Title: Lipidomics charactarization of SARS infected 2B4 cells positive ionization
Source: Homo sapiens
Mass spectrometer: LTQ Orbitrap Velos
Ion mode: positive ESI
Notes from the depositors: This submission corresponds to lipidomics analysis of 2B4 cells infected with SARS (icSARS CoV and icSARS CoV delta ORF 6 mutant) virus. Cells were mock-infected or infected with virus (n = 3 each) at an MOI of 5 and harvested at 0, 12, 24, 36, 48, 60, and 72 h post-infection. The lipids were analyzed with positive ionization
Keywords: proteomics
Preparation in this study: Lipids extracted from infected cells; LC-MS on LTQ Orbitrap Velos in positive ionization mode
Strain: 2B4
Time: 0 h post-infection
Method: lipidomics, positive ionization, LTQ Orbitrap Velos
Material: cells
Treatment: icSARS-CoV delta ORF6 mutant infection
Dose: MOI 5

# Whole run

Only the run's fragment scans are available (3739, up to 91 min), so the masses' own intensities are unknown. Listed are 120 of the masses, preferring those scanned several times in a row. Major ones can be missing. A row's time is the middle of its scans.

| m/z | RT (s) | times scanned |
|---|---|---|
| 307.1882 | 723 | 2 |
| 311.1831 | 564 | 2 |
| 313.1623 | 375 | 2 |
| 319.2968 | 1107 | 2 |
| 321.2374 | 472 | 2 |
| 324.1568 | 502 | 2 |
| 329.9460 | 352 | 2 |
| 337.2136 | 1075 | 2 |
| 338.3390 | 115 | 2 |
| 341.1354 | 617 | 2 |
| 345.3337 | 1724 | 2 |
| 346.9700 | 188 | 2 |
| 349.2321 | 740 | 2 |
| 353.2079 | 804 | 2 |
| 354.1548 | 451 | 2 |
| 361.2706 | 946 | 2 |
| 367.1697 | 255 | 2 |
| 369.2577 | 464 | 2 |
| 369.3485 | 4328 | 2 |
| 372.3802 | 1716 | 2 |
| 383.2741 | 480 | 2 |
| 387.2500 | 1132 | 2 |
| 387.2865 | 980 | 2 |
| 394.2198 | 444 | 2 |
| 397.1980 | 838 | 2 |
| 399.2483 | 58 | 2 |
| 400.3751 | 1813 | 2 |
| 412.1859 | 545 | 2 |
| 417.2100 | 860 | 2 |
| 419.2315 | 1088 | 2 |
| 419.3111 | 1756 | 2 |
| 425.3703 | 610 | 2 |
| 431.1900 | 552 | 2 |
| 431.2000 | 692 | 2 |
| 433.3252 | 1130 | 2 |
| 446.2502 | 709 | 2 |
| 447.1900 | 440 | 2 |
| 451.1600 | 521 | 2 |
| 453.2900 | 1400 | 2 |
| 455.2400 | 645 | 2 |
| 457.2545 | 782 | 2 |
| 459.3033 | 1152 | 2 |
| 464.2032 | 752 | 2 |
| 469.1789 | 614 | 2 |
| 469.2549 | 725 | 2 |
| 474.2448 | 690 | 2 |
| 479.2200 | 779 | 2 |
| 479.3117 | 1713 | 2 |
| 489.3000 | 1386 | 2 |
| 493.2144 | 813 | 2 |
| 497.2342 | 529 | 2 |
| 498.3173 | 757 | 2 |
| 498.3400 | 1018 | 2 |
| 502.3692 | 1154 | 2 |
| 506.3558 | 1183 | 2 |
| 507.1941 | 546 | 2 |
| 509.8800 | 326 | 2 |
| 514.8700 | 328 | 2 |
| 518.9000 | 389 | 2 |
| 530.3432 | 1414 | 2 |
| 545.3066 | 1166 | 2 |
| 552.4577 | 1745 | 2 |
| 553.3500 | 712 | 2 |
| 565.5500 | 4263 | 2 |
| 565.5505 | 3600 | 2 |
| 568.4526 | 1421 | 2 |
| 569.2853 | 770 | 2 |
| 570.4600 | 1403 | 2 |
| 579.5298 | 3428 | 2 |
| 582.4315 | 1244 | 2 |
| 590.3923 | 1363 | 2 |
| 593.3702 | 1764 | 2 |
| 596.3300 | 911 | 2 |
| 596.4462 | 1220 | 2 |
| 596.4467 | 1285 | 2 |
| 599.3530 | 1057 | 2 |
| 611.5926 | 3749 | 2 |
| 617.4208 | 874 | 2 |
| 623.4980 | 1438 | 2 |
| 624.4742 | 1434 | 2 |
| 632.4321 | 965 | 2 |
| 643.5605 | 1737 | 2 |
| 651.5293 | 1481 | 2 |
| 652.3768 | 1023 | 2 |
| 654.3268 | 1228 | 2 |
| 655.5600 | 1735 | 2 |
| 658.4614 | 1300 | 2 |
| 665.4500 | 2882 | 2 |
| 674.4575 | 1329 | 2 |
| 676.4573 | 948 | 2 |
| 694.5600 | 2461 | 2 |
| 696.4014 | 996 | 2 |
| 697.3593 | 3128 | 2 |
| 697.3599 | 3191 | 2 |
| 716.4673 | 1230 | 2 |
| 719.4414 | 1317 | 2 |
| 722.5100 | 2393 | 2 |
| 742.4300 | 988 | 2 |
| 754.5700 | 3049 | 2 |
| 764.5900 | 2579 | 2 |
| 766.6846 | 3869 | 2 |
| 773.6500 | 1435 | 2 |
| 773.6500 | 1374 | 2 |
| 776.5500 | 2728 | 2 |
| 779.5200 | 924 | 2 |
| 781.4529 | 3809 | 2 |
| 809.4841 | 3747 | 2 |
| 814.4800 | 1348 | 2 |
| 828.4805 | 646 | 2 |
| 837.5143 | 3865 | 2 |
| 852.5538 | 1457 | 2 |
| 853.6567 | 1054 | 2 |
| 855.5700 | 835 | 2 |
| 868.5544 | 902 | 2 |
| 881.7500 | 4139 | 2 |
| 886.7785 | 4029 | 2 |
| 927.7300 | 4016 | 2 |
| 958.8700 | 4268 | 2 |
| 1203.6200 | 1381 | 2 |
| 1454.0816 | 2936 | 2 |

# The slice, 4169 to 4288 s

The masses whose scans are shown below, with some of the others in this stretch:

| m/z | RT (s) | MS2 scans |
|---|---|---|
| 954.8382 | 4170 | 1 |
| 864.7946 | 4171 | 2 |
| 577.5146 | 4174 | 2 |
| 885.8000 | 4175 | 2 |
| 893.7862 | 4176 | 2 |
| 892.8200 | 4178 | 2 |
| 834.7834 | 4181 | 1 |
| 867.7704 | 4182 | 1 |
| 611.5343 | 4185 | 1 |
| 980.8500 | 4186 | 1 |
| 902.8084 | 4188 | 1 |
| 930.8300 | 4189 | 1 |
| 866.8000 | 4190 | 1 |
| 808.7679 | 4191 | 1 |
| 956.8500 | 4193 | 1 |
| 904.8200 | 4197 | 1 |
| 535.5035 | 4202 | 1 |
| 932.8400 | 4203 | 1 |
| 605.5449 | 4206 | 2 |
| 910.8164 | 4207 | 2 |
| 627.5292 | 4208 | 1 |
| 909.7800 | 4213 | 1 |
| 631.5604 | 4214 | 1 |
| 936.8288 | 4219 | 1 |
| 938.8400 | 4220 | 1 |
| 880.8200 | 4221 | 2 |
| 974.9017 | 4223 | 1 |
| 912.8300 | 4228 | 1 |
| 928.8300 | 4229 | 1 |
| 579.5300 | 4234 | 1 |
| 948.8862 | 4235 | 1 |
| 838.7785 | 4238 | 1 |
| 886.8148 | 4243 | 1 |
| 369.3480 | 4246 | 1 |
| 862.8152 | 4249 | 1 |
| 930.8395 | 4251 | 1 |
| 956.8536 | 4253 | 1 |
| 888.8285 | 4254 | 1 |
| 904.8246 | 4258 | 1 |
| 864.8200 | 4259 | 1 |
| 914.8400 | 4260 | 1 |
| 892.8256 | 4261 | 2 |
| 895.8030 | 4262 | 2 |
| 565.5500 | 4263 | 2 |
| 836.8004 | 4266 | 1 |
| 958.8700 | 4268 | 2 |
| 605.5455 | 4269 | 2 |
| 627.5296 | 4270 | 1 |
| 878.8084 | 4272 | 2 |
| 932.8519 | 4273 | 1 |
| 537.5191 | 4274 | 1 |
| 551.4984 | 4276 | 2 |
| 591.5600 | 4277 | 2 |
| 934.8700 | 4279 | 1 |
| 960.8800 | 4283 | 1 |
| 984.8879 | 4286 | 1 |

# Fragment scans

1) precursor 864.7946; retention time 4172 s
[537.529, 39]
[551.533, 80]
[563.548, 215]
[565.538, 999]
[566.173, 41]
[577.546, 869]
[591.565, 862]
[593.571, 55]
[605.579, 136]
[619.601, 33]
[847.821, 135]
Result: Tentative composition C54H106NO6+.
Peak formulas, by exact mass:
- 591.565 C39H75O3+

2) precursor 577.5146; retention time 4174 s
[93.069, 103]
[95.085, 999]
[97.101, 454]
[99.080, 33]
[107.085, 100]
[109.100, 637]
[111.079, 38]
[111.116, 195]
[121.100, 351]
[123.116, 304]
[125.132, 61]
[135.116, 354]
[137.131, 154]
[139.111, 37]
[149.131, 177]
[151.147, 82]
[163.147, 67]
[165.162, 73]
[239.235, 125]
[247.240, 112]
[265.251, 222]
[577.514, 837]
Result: The ion is C37H69O4+. Likely class: Glycerolipids.
Peak formulas, by exact mass:
- 93.069 C7H9+
- 95.085 C7H11+
- 97.101 C7H13+
- 107.085 C8H11+
- 109.100 C8H13+
- 111.116 C8H15+
- 121.100 C9H13+
- 123.116 C9H15+
- 125.132 C9H17+
- 135.116 C10H15+
- 137.131 C10H17+
- 149.131 C11H17+
- 151.147 C11H19+
- 163.147 C12H19+
- 165.162 C12H21+
- 239.235 C16H31O+
- 247.240 C18H31+
- 265.251 C18H33O+
- 577.514 C37H69O4+ (precursor)

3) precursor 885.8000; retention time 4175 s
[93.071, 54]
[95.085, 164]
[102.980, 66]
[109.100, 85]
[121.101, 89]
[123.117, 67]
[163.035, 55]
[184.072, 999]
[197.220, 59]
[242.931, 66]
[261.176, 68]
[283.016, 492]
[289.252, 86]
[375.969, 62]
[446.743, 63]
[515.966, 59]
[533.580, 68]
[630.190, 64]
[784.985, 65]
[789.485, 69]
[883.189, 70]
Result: Fragments with one fitting formula: 109.100 C8H13+, 95.085 C7H11+. Formula: undetermined. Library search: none.

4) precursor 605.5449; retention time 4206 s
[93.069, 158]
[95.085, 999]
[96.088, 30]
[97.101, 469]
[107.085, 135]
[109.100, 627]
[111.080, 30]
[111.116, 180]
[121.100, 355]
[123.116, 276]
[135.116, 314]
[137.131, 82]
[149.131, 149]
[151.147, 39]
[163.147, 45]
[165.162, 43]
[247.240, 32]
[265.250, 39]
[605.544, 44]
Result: The ion is C39H73O4+. Likely class: Glycerolipids.
Peak formulas, by exact mass:
- 93.069 C7H9+
- 95.085 C7H11+
- 97.101 C7H13+
- 107.085 C8H11+
- 109.100 C8H13+
- 111.116 C8H15+
- 121.100 C9H13+
- 123.116 C9H15+
- 135.116 C10H15+
- 137.131 C10H17+
- 149.131 C11H17+
- 163.147 C12H19+
- 165.162 C12H21+
- 605.544 C39H73O4+ (precursor)

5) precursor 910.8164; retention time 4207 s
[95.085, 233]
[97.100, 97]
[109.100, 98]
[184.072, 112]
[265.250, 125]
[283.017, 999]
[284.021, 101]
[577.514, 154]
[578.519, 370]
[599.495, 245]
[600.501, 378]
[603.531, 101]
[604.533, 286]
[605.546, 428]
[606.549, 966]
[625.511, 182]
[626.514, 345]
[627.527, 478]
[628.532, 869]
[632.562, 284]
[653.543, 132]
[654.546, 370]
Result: Tentative composition C59H108NO5+. This scan alone may not settle the call.

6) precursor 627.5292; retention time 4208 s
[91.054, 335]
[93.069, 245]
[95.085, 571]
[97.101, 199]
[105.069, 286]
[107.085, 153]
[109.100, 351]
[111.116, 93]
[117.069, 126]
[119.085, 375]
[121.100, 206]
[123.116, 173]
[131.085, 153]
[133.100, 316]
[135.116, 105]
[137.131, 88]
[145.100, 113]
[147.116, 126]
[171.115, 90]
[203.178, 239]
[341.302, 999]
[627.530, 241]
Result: Ion C41H71O4+, likely [M+H-H2O]+ of C41H72O5; structure open. Likely class: Glycerolipids.
Peak formulas, by exact mass:
- 91.054 C7H7+
- 93.069 C7H9+
- 95.085 C7H11+
- 97.101 C7H13+
- 105.069 C8H9+
- 107.085 C8H11+
- 109.100 C8H13+
- 111.116 C8H15+
- 117.069 C9H9+
- 119.085 C9H11+
- 121.100 C9H13+
- 123.116 C9H15+
- 131.085 C10H11+
- 133.100 C10H13+
- 135.116 C10H15+
- 137.131 C10H17+
- 145.100 C11H13+
- 147.116 C11H15+
- 171.115 C13H15+
- 203.178 C15H23+
- 341.302 C21H41O3+
- 627.530 C41H71O4+ (precursor)

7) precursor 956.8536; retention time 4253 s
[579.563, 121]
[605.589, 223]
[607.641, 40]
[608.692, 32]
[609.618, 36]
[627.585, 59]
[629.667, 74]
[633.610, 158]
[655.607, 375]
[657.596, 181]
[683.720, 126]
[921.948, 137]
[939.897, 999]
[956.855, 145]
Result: Tentative composition C61H114NO6+. This scan alone may not settle the call.

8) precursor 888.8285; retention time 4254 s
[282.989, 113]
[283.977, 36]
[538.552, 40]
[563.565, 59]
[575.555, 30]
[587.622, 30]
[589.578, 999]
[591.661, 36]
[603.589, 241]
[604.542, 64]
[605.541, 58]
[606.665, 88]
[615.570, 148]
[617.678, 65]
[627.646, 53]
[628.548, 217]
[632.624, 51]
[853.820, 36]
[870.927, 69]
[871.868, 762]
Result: Tentative composition C57H110NO5+. This scan alone may not settle the call.

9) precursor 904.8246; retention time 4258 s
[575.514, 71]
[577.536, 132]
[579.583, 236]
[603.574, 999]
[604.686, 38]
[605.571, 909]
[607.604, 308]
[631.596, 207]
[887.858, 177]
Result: The ion is C57H110NO6+. This scan alone may not settle the call.

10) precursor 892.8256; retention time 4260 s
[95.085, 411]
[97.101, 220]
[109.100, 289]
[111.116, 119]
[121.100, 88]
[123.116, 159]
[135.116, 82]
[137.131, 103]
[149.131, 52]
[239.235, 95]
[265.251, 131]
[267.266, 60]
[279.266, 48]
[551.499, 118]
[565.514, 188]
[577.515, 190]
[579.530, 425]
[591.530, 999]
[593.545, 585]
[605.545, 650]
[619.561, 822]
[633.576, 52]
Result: Level 3: TG 53:1 | C56H106O6 | [M+NH4]+. Only the total of carbons and double bonds is known.
Peak formulas, by exact mass:
- 95.085 C7H11+
- 97.101 C7H13+
- 109.100 C8H13+
- 111.116 C8H15+
- 121.100 C9H13+
- 123.116 C9H15+
- 135.116 C10H15+
- 137.131 C10H17+
- 149.131 C11H17+
- 239.235 C16H31O+
- 265.251 C18H33O+
- 267.266 C18H35O+
- 279.266 C19H35O+
- 551.499 C35H67O4+
- 565.514 C36H69O4+
- 577.515 C37H69O4+
- 579.530 C37H71O4+
- 591.530 C38H71O4+
- 593.545 C38H73O4+
- 605.545 C39H73O4+
- 619.561 C40H75O4+
- 633.576 C41H77O4+

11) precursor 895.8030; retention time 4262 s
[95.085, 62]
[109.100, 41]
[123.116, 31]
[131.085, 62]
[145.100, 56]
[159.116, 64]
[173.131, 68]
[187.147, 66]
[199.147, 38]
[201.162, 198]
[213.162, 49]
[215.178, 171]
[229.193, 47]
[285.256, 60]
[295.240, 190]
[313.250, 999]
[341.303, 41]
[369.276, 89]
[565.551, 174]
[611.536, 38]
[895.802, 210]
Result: Ion C59H107O5+, likely [M+H]+ of C59H106O5; structure open. Likely class: Glycerolipids.
Peak formulas, by exact mass:
- 95.085 C7H11+
- 109.100 C8H13+
- 131.085 C10H11+
- 145.100 C11H13+
- 159.116 C12H15+
- 173.131 C13H17+
- 187.147 C14H19+
- 201.162 C15H21+
- 213.162 C16H21+
- 215.178 C16H23+
- 229.193 C17H25+
- 285.256 C21H33+
- 295.240 C22H31+
- 313.250 C22H33O+
- 341.303 C21H41O3+
- 369.276 C25H37O2+
- 565.551 C37H73O3+
- 895.802 C59H107O5+ (precursor)

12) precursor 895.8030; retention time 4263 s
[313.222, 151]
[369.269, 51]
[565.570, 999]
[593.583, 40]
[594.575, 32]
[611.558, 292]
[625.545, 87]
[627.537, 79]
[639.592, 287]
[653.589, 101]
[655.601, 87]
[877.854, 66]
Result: The ion is C59H107O5+. This scan alone may not settle the call.

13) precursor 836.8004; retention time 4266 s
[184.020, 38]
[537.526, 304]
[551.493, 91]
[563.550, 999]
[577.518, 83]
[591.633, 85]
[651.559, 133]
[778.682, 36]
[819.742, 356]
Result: Tentative composition C53H106NO5+.

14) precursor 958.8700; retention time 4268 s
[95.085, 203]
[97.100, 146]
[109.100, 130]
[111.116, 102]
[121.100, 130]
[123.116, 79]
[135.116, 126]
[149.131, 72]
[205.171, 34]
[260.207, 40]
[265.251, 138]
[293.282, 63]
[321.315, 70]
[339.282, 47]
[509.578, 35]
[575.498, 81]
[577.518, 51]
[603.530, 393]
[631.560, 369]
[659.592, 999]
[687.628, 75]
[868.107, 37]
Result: Lipid: TG 58:3 (C61H112O6, [M+NH4]+).
Peak formulas, by exact mass:
- 95.085 C7H11+
- 97.100 C7H13+
- 109.100 C8H13+
- 111.116 C8H15+
- 121.100 C9H13+
- 123.116 C9H15+
- 135.116 C10H15+
- 149.131 C11H17+
- 265.251 C18H33O+
- 293.282 C20H37O+
- 575.498 C37H67O4+
- 603.530 C39H71O4+
- 631.560 C41H75O4+
- 659.592 C43H79O4+

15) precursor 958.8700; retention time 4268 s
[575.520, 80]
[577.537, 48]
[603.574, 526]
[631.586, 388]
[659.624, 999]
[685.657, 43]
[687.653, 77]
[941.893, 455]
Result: The ion is C61H116NO6+. This scan alone may not settle the call.

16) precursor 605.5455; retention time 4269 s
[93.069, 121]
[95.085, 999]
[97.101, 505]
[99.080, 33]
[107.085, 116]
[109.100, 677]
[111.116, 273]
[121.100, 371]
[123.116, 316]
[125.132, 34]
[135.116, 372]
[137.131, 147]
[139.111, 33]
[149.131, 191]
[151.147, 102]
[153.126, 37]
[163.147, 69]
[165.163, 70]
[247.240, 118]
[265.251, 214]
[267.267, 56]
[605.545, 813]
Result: The ion is C39H73O4+. Likely class: Glycerolipids.
Peak formulas, by exact mass:
- 93.069 C7H9+
- 95.085 C7H11+
- 97.101 C7H13+
- 107.085 C8H11+
- 109.100 C8H13+
- 111.116 C8H15+
- 121.100 C9H13+
- 123.116 C9H15+
- 135.116 C10H15+
- 137.131 C10H17+
- 149.131 C11H17+
- 151.147 C11H19+
- 163.147 C12H19+
- 165.163 C12H21+
- 247.240 C18H31+
- 265.251 C18H33O+
- 267.267 C18H35O+
- 605.545 C39H73O4+ (precursor)

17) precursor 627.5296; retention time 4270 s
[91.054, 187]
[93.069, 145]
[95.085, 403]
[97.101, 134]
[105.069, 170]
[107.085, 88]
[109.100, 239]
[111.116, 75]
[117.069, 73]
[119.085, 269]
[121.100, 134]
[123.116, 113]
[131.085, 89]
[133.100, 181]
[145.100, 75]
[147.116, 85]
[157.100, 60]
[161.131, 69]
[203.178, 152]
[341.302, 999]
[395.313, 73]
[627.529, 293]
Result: Ion C41H71O4+, likely [M+H-H2O]+ of C41H72O5; structure open. Likely class: Glycerolipids.
Peak formulas, by exact mass:
- 91.054 C7H7+
- 93.069 C7H9+
- 95.085 C7H11+
- 97.101 C7H13+
- 105.069 C8H9+
- 107.085 C8H11+
- 109.100 C8H13+
- 111.116 C8H15+
- 117.069 C9H9+
- 119.085 C9H11+
- 121.100 C9H13+
- 123.116 C9H15+
- 131.085 C10H11+
- 133.100 C10H13+
- 145.100 C11H13+
- 147.116 C11H15+
- 157.100 C12H13+
- 161.131 C12H17+
- 203.178 C15H23+
- 341.302 C21H41O3+
- 395.313 C24H43O4+
- 627.529 C41H71O4+ (precursor)

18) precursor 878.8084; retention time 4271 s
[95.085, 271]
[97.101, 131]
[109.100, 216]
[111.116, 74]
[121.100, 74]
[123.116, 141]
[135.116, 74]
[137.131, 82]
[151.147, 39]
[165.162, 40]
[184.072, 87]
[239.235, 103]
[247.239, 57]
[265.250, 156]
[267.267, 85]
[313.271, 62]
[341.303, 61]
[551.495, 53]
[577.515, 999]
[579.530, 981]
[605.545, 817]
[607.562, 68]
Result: Lipid: TG 52:1 (C55H104O6, [M+NH4]+). Sum composition; the individual chains are not resolved.
Peak formulas, by exact mass:
- 95.085 C7H11+
- 97.101 C7H13+
- 109.100 C8H13+
- 111.116 C8H15+
- 121.100 C9H13+
- 123.116 C9H15+
- 135.116 C10H15+
- 137.131 C10H17+
- 165.162 C12H21+
- 239.235 C16H31O+
- 247.239 C18H31+
- 265.250 C18H33O+
- 267.267 C18H35O+
- 313.271 C19H37O3+
- 341.303 C21H41O3+
- 577.515 C37H69O4+
- 579.530 C37H71O4+
- 605.545 C39H73O4+
- 607.562 C39H75O4+

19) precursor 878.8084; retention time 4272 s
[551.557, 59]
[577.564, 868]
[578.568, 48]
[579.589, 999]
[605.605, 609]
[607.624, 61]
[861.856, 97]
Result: The ion is C55H108NO6+. Likely class: Glycerolipids. This scan alone may not settle the call.

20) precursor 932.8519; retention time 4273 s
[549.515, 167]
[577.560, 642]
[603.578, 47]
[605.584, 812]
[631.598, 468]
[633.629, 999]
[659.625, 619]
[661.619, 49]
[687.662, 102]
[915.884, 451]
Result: The ion is C59H114NO6+. This scan alone may not settle the call.

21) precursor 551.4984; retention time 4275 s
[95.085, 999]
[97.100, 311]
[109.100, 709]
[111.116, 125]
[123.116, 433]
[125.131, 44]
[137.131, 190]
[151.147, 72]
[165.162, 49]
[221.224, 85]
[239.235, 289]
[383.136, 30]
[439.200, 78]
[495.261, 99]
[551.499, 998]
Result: The ion is C35H67O4+. Likely class: Glycerolipids.
Peak formulas, by exact mass:
- 95.085 C7H11+
- 97.100 C7H13+
- 109.100 C8H13+
- 111.116 C8H15+
- 123.116 C9H15+
- 125.131 C9H17+
- 137.131 C10H17+
- 151.147 C11H19+
- 165.162 C12H21+
- 221.224 C16H29+
- 239.235 C16H31O+
- 551.499 C35H67O4+ (precursor)

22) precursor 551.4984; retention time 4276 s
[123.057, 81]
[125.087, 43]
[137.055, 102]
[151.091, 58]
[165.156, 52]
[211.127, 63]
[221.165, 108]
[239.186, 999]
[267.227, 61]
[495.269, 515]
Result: The ion is C35H67O4+. This scan alone may not settle the call.

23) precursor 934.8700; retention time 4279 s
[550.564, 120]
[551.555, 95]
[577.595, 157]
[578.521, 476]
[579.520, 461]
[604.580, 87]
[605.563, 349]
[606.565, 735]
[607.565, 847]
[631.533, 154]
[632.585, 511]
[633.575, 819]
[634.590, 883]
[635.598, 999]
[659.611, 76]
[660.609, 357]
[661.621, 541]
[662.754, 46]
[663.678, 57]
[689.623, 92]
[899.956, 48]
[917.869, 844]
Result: The ion is C59H116NO6+.

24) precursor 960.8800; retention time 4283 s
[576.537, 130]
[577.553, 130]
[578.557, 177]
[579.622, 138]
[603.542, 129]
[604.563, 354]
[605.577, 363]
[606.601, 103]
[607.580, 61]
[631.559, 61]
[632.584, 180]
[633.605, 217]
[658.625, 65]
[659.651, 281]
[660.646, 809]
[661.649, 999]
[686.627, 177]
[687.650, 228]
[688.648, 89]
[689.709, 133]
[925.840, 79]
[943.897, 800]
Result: Tentative composition C61H116NO6+. The selected precursor is its M+2 isotope peak.

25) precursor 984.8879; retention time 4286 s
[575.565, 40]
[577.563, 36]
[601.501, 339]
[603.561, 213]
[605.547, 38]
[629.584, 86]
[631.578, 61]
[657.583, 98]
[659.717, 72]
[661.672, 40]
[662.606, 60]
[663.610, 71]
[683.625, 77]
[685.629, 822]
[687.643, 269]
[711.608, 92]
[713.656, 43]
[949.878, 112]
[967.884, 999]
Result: Tentative composition C63H118NO6+. Likely class: Glycerolipids.
Peak formulas, by exact mass:
- 601.501 C38H67NO4+•
- 629.584 C42H77O3+
- 685.629 C42H85O6+
- 687.643 C42H87O6+
- 949.878 C63H115NO4+•
- 967.884 C63H117NO5+•

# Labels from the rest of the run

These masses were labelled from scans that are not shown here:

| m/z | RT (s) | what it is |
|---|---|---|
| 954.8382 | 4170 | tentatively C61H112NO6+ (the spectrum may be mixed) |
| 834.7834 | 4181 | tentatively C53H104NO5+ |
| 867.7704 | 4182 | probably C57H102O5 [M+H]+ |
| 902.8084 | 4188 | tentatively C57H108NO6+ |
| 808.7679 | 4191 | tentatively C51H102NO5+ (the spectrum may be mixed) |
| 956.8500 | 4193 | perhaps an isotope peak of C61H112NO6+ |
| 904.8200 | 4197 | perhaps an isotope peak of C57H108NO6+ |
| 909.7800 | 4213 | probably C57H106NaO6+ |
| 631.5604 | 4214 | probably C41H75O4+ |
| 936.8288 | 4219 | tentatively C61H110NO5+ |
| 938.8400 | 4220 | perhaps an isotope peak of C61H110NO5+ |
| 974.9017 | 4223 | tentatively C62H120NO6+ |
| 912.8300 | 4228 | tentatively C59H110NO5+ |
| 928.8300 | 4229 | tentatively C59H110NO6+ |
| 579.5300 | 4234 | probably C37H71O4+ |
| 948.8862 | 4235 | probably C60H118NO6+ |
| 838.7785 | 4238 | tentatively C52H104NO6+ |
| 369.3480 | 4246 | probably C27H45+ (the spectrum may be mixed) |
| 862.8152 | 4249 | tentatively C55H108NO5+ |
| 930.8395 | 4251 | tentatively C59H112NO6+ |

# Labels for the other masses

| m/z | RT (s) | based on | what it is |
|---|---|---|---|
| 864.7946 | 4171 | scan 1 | tentatively C54H106NO6+ |
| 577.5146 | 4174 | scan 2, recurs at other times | C37H69O4+ (perhaps background, or a peak's tail) |
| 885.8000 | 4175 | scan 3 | no label |
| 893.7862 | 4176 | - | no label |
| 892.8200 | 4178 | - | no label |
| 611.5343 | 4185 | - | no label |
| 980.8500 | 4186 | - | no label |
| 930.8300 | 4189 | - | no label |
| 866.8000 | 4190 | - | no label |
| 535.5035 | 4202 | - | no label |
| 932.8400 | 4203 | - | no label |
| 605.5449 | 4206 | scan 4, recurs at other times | C39H73O4+ (perhaps background, or a peak's tail) |
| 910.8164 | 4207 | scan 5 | tentatively C59H108NO5+ |
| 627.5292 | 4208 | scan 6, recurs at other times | probably C41H72O5 [M+H-H2O]+ (perhaps background, or a peak's tail) |
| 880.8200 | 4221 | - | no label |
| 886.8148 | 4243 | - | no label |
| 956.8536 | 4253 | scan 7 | tentatively C61H114NO6+ |
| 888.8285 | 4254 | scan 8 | tentatively C57H110NO5+ |
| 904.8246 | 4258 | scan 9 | probably C57H110NO6+ |
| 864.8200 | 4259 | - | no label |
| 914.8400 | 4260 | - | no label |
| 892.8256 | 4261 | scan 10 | TG 53:1, C56H106O6 [M+NH4]+ |
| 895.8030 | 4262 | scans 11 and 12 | probably C59H106O5 [M+H]+ |
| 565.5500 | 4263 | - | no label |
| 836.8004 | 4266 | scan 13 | tentatively C53H106NO5+ |
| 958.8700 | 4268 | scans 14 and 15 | TG 58:3, C61H112O6 [M+NH4]+ |
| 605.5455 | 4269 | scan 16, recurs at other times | C39H73O4+ (perhaps background, or a peak's tail) |
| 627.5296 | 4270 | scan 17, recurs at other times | probably C41H72O5 [M+H-H2O]+ (perhaps background, or a peak's tail) |
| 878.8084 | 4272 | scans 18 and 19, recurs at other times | TG 52:1, C55H104O6 [M+NH4]+ (perhaps background, or a peak's tail) |
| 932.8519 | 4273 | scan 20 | probably C59H114NO6+ |
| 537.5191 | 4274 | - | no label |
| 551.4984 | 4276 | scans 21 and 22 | C35H67O4+ |
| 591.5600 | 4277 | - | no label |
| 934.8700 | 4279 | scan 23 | probably C59H116NO6+ |
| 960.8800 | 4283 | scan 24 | perhaps an isotope peak of C61H116NO6+ |
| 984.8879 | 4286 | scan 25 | tentatively C63H118NO6+ |